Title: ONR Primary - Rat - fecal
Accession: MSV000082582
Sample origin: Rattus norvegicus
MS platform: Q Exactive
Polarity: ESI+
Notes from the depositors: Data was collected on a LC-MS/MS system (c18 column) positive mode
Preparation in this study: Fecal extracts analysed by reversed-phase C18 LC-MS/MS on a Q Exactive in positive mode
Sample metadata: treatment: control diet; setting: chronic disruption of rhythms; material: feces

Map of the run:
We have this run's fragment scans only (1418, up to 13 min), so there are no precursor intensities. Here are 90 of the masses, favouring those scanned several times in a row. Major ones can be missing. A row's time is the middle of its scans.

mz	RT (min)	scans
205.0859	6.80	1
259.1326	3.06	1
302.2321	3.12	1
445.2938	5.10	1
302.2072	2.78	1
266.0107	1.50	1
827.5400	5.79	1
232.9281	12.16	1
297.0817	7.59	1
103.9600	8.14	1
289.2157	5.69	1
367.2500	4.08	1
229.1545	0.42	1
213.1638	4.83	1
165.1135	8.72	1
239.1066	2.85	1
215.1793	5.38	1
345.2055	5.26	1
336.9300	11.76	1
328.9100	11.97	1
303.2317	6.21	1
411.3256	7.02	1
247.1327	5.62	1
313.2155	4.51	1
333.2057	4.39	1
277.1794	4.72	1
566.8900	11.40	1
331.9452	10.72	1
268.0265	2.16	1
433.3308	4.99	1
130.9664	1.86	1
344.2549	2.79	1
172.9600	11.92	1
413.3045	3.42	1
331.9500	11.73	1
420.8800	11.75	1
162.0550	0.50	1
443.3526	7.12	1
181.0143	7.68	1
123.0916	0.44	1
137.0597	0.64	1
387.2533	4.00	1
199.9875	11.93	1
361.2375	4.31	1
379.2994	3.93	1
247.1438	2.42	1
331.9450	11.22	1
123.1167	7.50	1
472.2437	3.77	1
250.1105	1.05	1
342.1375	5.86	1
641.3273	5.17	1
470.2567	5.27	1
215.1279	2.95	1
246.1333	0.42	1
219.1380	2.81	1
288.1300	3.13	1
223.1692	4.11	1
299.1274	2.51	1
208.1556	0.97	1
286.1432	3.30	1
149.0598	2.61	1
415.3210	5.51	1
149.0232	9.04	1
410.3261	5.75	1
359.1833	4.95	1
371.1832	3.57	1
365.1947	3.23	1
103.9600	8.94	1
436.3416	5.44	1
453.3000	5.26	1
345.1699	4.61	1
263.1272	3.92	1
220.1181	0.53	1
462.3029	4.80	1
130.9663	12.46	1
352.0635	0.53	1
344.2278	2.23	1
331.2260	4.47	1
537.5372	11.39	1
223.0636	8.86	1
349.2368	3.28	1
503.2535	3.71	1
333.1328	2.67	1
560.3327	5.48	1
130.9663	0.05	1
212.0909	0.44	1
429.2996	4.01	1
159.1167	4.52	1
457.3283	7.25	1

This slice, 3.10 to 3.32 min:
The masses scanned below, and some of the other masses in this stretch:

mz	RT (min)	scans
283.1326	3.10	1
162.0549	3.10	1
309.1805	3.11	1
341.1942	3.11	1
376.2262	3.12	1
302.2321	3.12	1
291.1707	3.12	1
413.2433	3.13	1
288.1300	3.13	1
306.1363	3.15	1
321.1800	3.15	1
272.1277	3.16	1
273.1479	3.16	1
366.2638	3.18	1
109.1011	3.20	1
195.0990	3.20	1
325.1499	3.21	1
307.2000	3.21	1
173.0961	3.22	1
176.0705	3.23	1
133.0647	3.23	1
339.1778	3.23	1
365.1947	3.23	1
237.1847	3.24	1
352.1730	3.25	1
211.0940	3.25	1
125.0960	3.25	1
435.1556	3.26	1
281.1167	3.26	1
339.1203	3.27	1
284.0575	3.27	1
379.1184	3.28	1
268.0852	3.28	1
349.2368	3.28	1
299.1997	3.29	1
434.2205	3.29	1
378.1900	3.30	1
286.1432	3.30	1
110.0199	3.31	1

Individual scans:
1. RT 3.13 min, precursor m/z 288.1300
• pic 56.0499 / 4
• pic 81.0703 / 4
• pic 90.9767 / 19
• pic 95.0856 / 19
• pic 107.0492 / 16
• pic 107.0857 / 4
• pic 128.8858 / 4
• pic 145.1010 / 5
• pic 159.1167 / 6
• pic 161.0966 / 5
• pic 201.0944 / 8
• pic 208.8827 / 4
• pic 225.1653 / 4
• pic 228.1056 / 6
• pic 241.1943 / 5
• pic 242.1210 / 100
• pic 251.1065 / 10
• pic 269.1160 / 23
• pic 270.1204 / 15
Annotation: Losses from the precursor: H2O to 270.1204. Fragments with one fitting formula: 107.0492 C7H7O+, 95.0856 C7H11+.

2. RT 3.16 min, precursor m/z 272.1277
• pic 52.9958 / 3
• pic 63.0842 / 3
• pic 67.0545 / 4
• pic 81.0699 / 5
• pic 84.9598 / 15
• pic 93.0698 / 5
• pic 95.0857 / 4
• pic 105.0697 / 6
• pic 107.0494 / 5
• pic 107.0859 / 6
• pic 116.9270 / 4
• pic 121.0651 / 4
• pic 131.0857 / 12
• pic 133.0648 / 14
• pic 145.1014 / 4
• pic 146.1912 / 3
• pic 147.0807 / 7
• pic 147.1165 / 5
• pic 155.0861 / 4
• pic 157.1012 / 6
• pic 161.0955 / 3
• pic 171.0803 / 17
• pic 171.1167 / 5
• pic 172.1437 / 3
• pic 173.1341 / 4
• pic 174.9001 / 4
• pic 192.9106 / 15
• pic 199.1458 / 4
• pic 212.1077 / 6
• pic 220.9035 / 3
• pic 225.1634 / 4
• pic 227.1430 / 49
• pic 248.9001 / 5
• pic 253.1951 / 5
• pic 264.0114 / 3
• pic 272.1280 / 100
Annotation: Best ion formula, uncertain: C16H18NO3+.

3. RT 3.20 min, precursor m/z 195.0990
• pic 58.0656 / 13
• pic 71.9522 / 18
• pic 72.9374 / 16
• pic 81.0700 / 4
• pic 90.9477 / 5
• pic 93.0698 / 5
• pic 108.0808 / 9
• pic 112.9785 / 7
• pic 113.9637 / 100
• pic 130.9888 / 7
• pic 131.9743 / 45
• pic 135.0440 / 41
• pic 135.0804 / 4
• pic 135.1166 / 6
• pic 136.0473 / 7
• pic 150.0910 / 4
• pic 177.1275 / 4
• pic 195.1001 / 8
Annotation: Best ion formula, uncertain: C9H16NaO3+. This ion alone may not settle the call. Much of the strong signal is not assigned to this ion.

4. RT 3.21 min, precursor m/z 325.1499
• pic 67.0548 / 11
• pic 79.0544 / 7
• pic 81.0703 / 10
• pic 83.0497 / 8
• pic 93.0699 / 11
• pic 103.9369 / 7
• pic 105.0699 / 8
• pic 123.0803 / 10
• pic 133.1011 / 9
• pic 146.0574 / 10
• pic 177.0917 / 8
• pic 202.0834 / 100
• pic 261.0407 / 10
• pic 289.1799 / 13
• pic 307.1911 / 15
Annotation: Fragments with one fitting formula: 123.0803 C8H11O+, 105.0699 C8H9+, 93.0699 C7H9+, 83.0497 C5H7O+, 81.0703 C6H9+, 79.0544 C6H7+, 67.0548 C5H7+. Candidate ion formulas, none certain: C13H25O9+ 0.22.

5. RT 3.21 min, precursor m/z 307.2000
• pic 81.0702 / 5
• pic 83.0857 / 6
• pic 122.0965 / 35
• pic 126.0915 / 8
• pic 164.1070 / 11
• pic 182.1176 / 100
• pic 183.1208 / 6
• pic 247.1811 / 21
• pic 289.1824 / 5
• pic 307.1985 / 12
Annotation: Best ion formula, uncertain: C17H27N2O3+. Confidence 0.51.
Peaks: m/z 81.0702 C6H9+; m/z 83.0857 C6H11+; m/z 122.0965 C8H12N+; m/z 126.0915 C7H12NO+; m/z 164.1070 C10H14NO+; m/z 182.1176 C10H16NO2+; m/z 247.1811 C15H23N2O+ (loss of C2H4O2); m/z 307.1985 C17H27N2O3+ precursor

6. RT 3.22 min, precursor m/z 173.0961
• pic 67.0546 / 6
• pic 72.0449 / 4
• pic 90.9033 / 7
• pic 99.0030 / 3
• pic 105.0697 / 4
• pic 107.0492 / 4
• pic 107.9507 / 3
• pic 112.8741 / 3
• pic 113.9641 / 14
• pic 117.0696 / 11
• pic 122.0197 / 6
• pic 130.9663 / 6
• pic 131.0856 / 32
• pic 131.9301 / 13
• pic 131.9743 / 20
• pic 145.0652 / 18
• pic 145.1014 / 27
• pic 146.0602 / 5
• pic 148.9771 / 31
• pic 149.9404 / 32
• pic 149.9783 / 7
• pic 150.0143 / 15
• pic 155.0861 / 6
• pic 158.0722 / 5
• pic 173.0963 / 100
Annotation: Ion formula C12H13O+; adduct and structure open. This scan alone may not settle the call.

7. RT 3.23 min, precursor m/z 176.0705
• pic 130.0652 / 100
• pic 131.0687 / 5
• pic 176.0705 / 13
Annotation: Likely Indole-3-acetic acid, O=C(O)Cc1c[nH]c2ccccc12 (C10H9NO2, [M+H]+). Confidence 0.76. Class: Indoles and derivatives.
Structure candidates for C10H9NO2 [M+H]+, most likely first: Indole-3-acetic acid, O=C(O)Cc1c[nH]c2ccccc12 0.76; not listed 0.24
Peaks: m/z 130.0652 C9H8N+ indolylmethyl (quinolinium); m/z 176.0705 C10H10NO2+ precursor

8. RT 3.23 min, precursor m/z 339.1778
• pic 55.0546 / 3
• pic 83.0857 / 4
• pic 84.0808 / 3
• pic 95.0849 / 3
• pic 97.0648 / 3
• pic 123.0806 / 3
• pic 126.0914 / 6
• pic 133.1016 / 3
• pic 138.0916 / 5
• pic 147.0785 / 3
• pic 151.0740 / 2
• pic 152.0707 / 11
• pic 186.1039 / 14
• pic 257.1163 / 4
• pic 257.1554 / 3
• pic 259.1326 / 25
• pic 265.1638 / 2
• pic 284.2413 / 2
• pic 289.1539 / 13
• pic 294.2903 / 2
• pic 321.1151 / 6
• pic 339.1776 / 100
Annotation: Fragments with one fitting formula: 152.0707 C8H10NO2+, 138.0916 C8H12NO+, 133.1016 C10H13+, 126.0914 C7H12NO+, 123.0806 C8H11O+, 97.0648 C6H9O+, 84.0808 C5H10N+, 83.0857 C6H11+, 55.0546 C4H7+.

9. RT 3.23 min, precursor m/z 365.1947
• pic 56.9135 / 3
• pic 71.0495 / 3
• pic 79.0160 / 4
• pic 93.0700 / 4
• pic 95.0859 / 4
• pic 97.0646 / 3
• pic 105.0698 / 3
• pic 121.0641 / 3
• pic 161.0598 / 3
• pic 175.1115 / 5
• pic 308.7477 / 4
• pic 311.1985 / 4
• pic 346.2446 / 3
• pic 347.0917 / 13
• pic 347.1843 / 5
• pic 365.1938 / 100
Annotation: Losses from the precursor: H2O to 347.1843. Fragments with one fitting formula: 105.0698 C8H9+, 97.0646 C6H9O+, 95.0859 C7H11+, 93.0700 C7H9+, 71.0495 C4H7O+.

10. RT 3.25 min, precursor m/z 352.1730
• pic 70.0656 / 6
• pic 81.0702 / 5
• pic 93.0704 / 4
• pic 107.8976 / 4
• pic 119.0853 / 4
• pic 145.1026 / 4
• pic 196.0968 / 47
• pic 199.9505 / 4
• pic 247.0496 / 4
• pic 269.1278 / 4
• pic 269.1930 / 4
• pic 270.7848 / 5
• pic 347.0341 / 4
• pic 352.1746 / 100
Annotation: Best ion formula, uncertain: C16H27NNaO6+. This scan alone may not settle the call. Confidence 0.69.
Structure candidates for C16H27NO6 [M+Na]+, most likely first: Gabapentin enacarbil, CC(OC(=O)NCC1(CC(=O)O)CCCCC1)OC(=O)C(C)C 0.11; not listed 0.89
Peaks: m/z 70.0656 C4H8N+; m/z 81.0702 C6H9+; m/z 93.0704 C7H9+; m/z 119.0853 C9H11+; m/z 196.0968 C10H14NO3+; m/z 352.1746 C16H27NNaO6+ precursor

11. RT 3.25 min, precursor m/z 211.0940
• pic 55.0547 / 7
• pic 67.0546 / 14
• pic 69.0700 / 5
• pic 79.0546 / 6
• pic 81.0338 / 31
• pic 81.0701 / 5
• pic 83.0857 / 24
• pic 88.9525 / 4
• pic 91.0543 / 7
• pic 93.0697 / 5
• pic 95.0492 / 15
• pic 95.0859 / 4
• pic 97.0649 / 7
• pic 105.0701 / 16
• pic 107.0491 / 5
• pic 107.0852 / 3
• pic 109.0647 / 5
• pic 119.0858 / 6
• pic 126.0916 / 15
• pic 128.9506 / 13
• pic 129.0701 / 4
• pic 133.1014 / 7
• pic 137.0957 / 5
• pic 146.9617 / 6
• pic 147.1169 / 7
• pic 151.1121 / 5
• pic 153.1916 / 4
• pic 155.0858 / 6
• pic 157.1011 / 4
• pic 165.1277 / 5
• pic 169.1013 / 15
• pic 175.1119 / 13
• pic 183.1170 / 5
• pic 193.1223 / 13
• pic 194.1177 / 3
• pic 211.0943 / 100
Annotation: [M+Na]+ of C9H16O4; a weak lead is Azelaic acid, O=C(O)CCCCCCCC(=O)O or something close to it. Confidence 0.57.
Structure candidates for C9H16O4 [M+Na]+, most likely first: Azelaic acid, O=C(O)CCCCCCCC(=O)O 0.27; Suberic acid monomethyl ester, COC(=O)CCCCCCC(=O)O 0.05; not listed 0.68
Peaks: m/z 55.0547 C4H7+; m/z 67.0546 C5H7+; m/z 69.0700 C5H9+; m/z 79.0546 C6H7+; m/z 81.0338 C5H5O+; m/z 81.0701 C6H9+; m/z 83.0857 C6H11+; m/z 91.0543 C7H7+; m/z 93.0697 C7H9+; m/z 95.0492 C6H7O+; m/z 95.0859 C7H11+; m/z 97.0649 C6H9O+; m/z 105.0701 C8H9+; m/z 107.0491 C7H7O+; m/z 107.0852 C8H11+; m/z 109.0647 C7H9O+; m/z 119.0858 C9H11+; m/z 137.0957 C9H13O+; m/z 211.0943 C9H16NaO4+ precursor

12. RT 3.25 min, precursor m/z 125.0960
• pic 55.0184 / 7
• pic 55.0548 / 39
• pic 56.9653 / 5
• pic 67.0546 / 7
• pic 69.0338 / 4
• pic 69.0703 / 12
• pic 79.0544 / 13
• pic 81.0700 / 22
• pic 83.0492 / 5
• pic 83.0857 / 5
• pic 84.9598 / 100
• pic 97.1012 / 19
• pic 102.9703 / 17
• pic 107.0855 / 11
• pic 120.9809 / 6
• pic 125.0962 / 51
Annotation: C8H13O+; most likely C8H12O as [M+H]+. No structure assigned.

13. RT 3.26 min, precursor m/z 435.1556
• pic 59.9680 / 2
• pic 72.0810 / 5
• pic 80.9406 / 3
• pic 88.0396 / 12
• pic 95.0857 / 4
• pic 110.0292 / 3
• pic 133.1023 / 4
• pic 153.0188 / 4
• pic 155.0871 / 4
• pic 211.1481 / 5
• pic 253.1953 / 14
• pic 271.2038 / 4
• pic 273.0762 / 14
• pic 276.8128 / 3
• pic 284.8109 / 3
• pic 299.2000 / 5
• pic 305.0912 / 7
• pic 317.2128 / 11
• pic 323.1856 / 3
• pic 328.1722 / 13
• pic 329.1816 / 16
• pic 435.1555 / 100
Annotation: Best ion formula, uncertain: C19H28N2NaO6S+. This scan alone may not settle the call.

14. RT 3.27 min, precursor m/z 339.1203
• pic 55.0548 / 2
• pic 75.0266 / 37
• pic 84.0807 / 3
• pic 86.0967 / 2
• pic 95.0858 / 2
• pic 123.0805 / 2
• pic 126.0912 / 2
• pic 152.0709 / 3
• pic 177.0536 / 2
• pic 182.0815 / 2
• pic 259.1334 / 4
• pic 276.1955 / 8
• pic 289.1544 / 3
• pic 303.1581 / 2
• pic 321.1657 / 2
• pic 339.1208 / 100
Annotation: Ion formula C18H20NaO5+; adduct and structure open. This ion alone may not settle the call.

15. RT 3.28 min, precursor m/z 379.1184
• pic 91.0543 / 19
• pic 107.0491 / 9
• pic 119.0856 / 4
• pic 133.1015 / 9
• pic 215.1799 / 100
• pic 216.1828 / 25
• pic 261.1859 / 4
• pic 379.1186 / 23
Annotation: C17H24NaO6S+; most likely C17H24O6S as [M+Na]+. No structure assigned. This ion alone may not settle the call. Confidence 0.86.
Peaks: m/z 91.0543 C7H7+; m/z 107.0491 C7H7O+; m/z 119.0856 C9H11+; m/z 133.1015 C10H13+; m/z 215.1799 C16H23+; m/z 379.1186 C17H24NaO6S+ precursor

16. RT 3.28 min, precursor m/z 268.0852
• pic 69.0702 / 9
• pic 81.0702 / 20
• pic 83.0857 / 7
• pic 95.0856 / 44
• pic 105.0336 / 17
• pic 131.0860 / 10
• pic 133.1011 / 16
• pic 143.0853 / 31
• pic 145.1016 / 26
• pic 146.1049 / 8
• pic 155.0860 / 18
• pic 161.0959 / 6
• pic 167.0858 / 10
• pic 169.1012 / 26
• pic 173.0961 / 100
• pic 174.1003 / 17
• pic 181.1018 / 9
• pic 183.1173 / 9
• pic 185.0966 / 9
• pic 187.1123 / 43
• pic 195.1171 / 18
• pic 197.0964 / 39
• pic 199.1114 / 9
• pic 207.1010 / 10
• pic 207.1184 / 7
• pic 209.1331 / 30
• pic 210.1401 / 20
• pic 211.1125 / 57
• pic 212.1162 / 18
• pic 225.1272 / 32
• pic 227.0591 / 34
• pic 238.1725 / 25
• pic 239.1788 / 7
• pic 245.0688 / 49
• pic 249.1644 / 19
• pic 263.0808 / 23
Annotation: Reads as calcium adduct ion (CaC11H18NO4+). Confidence 0.57.

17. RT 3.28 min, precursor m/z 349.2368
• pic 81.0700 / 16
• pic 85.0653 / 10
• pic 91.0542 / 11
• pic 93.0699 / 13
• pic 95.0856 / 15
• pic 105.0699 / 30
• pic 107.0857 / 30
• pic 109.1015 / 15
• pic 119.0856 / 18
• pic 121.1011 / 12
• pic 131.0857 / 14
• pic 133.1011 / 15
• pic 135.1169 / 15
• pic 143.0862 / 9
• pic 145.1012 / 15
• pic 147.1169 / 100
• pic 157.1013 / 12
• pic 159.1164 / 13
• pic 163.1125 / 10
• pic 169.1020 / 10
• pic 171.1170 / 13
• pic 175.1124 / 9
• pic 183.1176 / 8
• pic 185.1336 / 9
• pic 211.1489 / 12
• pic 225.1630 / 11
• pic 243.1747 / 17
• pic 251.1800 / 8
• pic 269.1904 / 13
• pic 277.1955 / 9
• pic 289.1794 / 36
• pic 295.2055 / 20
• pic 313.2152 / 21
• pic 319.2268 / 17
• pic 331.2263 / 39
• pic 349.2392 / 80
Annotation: [M+H]+ of C21H32O4; best candidate, uncertain: Alfadolone, CC12CC(=O)C3C(CCC4CC(O)CCC43C)C1CCC2C(=O)CO. Confidence 0.50.
Structure candidates for C21H32O4 [M+H]+, most likely first: Alfadolone, CC12CC(=O)C3C(CCC4CC(O)CCC43C)C1CCC2C(=O)CO 0.50; CC(=O)C1(O)CCC2C3CCC4CC(O)CCC4(C)C3C(=O)CC21C 0.10; CC(=O)C1CCC2C3CCC4CC(O)C(O)CC4(C)C3C(=O)CC12C 0.08; CC(=O)C1(O)CCC2C3CC(=O)C4CC(O)CCC4(C)C3CCC21C 0.05; CC1(O)OC2OC3CC24C(CCC14)C1CCC2CC(O)CCC2(C)C31 0.04; not listed 0.23
Peaks: m/z 81.0700 C6H9+; m/z 85.0653 C5H9O+; m/z 91.0542 C7H7+; m/z 93.0699 C7H9+; m/z 95.0856 C7H11+; m/z 105.0699 C8H9+; m/z 107.0857 C8H11+; m/z 109.1015 C8H13+; m/z 119.0856 C9H11+; m/z 121.1011 C9H13+; m/z 131.0857 C10H11+; m/z 133.1011 C10H13+; m/z 135.1169 C10H15+; m/z 143.0862 C11H11+; m/z 145.1012 C11H13+; m/z 147.1169 C11H15+; m/z 157.1013 C12H13+; m/z 159.1164 C12H15+; m/z 163.1125 C11H15O+; m/z 169.1020 C13H13+; m/z 171.1170 C13H15+; m/z 175.1124 C12H15O+; m/z 183.1176 C14H15+; m/z 243.1747 C17H23O+; m/z 251.1800 C19H23+; m/z 269.1904 C19H25O+; m/z 277.1955 C21H25+; m/z 289.1794 C18H25O3+ (loss of C3H8O); m/z 295.2055 C21H27O+ (loss of 3 H2O); m/z 313.2152 C21H29O2+ (loss of 2 H2O); m/z 319.2268 C20H31O3+ (loss of CH2O); m/z 331.2263 C21H31O3+ (loss of H2O); m/z 349.2392 C21H33O4+ precursor

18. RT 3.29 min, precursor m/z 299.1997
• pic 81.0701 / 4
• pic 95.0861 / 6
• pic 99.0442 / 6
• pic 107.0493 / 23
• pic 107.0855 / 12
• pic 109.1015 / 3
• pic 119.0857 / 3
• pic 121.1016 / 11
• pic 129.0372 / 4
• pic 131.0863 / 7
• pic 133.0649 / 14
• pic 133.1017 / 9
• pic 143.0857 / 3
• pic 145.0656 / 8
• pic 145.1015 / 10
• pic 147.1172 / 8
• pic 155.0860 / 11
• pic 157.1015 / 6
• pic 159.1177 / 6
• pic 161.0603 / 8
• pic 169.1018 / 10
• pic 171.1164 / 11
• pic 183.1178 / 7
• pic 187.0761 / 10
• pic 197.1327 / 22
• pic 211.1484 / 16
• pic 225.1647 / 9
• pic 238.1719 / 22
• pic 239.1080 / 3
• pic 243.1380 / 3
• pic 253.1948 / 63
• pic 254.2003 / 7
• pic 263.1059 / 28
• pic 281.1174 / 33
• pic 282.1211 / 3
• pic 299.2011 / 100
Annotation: Best ion formula, uncertain: C20H27O2+. Confidence 0.50.
Peaks: m/z 81.0701 C6H9+; m/z 95.0861 C7H11+; m/z 99.0442 C5H7O2+; m/z 107.0493 C7H7O+; m/z 107.0855 C8H11+; m/z 109.1015 C8H13+; m/z 119.0857 C9H11+; m/z 121.1016 C9H13+; m/z 131.0863 C10H11+; m/z 133.0649 C9H9O+; m/z 133.1017 C10H13+; m/z 143.0857 C11H11+; m/z 145.0656 C10H9O+; m/z 145.1015 C11H13+; m/z 147.1172 C11H15+; m/z 155.0860 C12H11+; m/z 157.1015 C12H13+; m/z 159.1177 C12H15+; m/z 161.0603 C10H9O2+; m/z 169.1018 C13H13+; m/z 171.1164 C13H15+; m/z 183.1178 C14H15+; m/z 187.0761 C12H11O2+; m/z 197.1327 C15H17+; m/z 211.1484 C16H19+ (loss of C4H8O2); m/z 225.1647 C17H21+ (loss of C3H6O2); m/z 238.1719 C18H22+•; m/z 243.1380 C16H19O2+ (loss of C4H8); m/z 253.1948 C19H25+ (loss of CH2O2); m/z 299.2011 C20H27O2+ precursor

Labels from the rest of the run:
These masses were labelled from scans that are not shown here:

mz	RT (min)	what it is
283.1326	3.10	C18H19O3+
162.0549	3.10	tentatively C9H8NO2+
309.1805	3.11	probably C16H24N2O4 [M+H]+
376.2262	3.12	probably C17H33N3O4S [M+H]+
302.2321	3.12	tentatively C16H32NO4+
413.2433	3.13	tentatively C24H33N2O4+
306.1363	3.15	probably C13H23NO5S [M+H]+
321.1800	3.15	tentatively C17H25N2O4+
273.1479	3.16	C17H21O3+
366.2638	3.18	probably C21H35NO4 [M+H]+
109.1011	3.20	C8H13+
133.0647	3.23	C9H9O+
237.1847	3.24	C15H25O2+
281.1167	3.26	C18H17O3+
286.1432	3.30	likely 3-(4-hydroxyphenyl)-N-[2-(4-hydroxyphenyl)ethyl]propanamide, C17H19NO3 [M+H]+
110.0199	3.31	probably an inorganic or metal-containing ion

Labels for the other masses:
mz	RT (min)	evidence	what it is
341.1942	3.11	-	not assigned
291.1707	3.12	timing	probably [M+H-H2O]+ of the molecule that gives 309.1805 (C16H24N2O4)
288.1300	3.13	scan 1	not assigned
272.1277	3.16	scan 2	tentatively C16H18NO3+
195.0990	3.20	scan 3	tentatively C9H16NaO3+ (the spectrum may be mixed)
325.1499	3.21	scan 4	not assigned
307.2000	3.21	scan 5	tentatively C17H27N2O3+
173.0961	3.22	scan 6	probably C12H13O+
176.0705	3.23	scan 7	likely Indole-3-acetic acid, C10H9NO2 [M+H]+
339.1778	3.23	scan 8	not assigned
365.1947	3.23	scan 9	not assigned
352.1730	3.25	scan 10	tentatively C16H27NNaO6+
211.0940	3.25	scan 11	tentatively Azelaic acid or an isomer, C9H16O4 [M+Na]+
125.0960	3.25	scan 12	probably C8H12O [M+H]+
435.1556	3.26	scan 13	tentatively C19H28N2NaO6S+
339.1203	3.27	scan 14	probably C18H20NaO5+
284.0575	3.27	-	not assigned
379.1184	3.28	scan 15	probably C17H24O6S [M+Na]+
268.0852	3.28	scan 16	probably a calcium adduct ion
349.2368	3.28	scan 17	tentatively Alfadolone, C21H32O4 [M+H]+
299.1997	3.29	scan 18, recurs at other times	tentatively C20H27O2+ (perhaps background, or a peak's tail)
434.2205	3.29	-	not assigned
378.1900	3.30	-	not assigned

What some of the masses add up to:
- At 3.11 min, 2 masses probably come from one molecule, C16H24N2O4: 309.1805 [M+H]+ and 291.1707 [M+H-H2O]+.